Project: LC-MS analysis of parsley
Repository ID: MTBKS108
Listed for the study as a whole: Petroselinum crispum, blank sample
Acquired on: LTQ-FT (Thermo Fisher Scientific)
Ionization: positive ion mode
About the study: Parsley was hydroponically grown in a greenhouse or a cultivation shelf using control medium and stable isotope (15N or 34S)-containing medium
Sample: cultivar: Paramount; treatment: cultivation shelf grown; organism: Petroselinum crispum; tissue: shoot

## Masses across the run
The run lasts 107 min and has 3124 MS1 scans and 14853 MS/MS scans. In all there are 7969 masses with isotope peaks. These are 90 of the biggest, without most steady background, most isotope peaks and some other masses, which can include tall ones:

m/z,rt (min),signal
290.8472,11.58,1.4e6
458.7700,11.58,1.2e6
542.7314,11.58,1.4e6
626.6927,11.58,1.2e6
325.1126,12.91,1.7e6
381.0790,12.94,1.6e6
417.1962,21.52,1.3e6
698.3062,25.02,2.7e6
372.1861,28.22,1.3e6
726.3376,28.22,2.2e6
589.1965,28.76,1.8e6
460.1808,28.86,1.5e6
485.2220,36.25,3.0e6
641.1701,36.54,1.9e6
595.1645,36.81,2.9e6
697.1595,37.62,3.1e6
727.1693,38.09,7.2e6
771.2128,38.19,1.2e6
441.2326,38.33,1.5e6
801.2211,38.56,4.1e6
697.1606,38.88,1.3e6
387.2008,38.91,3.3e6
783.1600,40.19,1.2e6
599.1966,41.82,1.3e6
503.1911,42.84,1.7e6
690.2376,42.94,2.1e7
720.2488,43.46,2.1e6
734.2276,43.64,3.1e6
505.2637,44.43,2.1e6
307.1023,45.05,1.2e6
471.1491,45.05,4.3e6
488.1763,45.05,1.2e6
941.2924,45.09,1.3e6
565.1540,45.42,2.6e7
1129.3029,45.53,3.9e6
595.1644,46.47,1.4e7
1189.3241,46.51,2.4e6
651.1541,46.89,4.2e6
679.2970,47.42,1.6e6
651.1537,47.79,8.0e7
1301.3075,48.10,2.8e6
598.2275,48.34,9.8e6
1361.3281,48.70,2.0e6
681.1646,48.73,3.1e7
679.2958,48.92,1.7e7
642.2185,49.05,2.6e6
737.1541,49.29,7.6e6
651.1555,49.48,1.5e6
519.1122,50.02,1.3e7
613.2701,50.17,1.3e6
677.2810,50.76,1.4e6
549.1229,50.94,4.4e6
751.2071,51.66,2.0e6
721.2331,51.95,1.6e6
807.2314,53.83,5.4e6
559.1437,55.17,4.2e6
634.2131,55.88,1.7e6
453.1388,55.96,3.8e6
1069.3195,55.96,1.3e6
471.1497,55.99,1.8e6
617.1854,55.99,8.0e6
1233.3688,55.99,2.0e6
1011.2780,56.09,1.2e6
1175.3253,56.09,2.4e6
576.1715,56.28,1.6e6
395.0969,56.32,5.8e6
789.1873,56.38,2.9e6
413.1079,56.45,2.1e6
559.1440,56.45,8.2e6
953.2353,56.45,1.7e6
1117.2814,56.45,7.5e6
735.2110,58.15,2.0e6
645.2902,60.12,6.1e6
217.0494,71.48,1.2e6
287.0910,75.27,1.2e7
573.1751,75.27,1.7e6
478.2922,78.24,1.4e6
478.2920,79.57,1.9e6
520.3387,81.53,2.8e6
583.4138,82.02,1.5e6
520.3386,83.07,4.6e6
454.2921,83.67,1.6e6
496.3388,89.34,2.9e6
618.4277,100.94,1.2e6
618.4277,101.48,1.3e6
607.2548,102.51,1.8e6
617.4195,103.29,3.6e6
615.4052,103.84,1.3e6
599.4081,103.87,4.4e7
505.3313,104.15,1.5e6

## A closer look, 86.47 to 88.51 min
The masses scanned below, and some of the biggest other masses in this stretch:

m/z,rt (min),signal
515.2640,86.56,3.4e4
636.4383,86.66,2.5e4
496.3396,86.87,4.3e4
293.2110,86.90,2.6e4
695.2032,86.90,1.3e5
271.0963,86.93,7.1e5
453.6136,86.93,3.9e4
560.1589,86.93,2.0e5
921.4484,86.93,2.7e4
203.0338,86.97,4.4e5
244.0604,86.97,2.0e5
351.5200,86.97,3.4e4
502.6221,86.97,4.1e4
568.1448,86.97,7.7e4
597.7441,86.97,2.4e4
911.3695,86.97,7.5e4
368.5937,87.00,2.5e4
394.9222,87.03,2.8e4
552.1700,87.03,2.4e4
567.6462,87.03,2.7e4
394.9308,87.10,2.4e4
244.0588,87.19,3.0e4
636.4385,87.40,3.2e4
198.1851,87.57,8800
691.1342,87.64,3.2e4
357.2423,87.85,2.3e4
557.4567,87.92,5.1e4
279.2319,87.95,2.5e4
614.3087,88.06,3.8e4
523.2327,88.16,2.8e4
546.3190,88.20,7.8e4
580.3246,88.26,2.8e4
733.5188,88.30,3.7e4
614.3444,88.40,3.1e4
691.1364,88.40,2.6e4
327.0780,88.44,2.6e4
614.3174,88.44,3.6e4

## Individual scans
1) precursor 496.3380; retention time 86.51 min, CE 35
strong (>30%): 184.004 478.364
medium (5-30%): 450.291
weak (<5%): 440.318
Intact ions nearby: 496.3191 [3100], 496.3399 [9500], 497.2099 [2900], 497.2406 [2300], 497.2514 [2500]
Tentative composition C24H51NO7P+. A better scan would help confirm this.

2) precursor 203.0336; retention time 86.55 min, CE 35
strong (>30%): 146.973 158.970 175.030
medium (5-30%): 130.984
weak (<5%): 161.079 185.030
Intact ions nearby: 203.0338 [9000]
Reads as inorganic or metal-containing ion.

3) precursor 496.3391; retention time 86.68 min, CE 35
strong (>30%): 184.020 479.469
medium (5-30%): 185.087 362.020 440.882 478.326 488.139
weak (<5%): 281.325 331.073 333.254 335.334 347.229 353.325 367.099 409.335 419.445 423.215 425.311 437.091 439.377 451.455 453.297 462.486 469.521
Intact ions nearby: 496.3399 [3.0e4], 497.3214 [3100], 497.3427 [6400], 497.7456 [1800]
Tentative composition C24H51NO7P+. A better scan would help confirm this. Some main peaks are unassigned, so the spectrum may be mixed.

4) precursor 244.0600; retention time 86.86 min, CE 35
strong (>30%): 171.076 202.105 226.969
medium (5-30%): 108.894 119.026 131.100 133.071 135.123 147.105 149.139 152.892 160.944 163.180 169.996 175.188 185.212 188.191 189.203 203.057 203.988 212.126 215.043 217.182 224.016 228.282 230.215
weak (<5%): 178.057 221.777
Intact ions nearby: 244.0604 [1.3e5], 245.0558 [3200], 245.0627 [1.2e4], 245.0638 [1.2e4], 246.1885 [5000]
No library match. No formula scored well. Fragments with one fitting formula: 171.076 C7H11N2O3+.

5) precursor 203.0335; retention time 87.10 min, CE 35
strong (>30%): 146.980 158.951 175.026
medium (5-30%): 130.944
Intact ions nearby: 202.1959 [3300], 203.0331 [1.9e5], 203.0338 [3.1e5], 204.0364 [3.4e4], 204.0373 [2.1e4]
Reads as inorganic or metal-containing ion.

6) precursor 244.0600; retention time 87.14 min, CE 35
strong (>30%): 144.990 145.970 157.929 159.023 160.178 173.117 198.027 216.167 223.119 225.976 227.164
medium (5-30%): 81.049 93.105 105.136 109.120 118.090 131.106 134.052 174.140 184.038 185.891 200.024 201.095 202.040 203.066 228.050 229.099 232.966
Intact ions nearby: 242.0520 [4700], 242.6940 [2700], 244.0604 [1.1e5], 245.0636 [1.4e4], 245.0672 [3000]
Tentative composition C13H10NO4+. This ion alone may not settle the call. Some main peaks are unassigned, so the spectrum may be mixed.

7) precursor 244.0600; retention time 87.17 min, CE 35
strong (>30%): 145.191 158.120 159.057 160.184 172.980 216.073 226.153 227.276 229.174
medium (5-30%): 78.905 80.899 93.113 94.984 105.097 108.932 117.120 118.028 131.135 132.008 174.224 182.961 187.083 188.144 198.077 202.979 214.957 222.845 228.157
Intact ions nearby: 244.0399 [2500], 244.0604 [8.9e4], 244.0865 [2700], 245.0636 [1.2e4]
Tentative composition C13H10NO4+. This ion alone may not settle the call. Some main peaks are unassigned, so the spectrum may be mixed.

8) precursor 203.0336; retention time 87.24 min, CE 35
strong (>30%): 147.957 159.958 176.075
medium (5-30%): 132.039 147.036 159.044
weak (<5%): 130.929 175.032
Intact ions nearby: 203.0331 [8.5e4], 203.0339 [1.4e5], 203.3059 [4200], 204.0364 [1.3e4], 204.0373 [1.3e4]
Tentative composition C11H7O4+. A better scan would help confirm this. Some main peaks are unassigned, so the spectrum may be mixed.

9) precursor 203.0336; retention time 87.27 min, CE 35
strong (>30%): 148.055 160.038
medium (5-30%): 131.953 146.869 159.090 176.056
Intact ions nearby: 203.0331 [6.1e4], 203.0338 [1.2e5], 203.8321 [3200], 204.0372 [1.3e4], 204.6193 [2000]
Tentative composition C11H7O4+. A better scan would help confirm this. Some main peaks are unassigned, so the spectrum may be mixed.

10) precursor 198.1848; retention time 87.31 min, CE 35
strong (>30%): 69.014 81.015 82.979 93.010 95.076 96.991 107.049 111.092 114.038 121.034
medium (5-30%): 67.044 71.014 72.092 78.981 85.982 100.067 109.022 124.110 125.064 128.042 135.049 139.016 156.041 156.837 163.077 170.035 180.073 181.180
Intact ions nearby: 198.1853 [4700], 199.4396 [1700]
Tentative composition C12H24NO+. Some main peaks are unassigned, so the spectrum may be mixed.

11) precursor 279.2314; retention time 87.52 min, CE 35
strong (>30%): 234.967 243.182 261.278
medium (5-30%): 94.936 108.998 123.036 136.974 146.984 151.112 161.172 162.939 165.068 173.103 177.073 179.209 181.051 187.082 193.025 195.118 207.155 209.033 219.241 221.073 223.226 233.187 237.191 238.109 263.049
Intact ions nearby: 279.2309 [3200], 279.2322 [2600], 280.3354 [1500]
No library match. No formula scored well. Fragments with one fitting formula: 151.112 C10H15O+.

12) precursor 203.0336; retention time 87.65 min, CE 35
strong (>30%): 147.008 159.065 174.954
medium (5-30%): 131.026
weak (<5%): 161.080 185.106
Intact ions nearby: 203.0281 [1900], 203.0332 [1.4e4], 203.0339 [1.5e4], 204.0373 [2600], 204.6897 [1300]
Reads as inorganic or metal-containing ion. A better scan would help confirm this. The spectrum may be mixed.

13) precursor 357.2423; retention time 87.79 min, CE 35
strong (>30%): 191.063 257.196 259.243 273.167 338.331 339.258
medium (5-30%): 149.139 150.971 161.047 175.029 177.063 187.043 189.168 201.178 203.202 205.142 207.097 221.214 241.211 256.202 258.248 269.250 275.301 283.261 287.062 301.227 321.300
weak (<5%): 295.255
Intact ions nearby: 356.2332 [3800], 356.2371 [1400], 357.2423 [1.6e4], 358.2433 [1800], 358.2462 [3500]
Tentative composition C23H33O3+. Some main peaks are unassigned, so the spectrum may be mixed.

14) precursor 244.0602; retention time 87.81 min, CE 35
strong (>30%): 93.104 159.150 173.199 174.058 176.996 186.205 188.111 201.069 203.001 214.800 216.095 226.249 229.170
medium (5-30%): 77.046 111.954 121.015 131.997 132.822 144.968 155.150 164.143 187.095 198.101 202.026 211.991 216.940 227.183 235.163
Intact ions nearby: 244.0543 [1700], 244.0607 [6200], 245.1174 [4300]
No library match. No formula scored well.

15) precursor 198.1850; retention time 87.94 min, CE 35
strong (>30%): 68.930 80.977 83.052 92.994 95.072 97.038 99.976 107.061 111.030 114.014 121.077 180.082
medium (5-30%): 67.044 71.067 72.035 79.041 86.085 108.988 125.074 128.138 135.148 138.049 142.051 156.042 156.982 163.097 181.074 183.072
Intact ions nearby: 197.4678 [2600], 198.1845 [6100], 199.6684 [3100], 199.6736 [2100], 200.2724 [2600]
Tentative composition C12H24NO+. Some main peaks are unassigned, so the spectrum may be mixed.

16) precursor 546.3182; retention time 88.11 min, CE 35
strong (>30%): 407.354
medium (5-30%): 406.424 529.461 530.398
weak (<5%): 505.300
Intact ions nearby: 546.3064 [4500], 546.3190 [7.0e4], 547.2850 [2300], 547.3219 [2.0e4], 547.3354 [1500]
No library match. Formula candidates: C27H49NO8P+ 0.37.

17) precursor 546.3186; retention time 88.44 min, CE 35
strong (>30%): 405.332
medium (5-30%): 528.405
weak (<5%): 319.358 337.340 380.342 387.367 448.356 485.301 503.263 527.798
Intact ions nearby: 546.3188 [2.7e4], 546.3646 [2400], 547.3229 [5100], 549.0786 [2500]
Tentative composition C27H49NO8P+. A better scan would help confirm this.

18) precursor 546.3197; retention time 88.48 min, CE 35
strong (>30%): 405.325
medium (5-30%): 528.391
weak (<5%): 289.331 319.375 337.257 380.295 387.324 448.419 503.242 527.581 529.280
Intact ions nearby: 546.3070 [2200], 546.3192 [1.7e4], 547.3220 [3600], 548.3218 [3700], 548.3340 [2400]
Tentatively the lipid PE 22:3 (C27H48NO8P, [M+H]+). A better scan would help confirm this.

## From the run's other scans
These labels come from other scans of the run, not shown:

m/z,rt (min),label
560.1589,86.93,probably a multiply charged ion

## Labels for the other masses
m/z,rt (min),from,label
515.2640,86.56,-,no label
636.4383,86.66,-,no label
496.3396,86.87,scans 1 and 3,tentatively C24H51NO7P+
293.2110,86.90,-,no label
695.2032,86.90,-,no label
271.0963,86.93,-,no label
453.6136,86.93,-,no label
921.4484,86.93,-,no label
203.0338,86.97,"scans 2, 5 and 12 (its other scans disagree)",probably an inorganic or metal-containing ion
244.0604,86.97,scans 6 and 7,tentatively C13H10NO4+ (the spectrum may be mixed)
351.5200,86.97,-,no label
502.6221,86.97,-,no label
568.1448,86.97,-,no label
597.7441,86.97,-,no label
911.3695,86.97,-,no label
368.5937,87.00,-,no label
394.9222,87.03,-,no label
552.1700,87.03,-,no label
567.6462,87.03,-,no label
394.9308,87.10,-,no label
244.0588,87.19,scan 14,no label
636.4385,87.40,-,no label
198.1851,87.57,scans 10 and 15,tentatively C12H24NO+ (the spectrum may be mixed)
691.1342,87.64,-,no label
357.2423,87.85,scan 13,tentatively C23H33O3+ (the spectrum may be mixed)
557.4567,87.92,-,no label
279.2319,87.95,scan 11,no label
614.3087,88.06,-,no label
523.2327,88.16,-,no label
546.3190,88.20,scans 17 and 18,"tentatively PE 22:3, C27H48NO8P [M+H]+"
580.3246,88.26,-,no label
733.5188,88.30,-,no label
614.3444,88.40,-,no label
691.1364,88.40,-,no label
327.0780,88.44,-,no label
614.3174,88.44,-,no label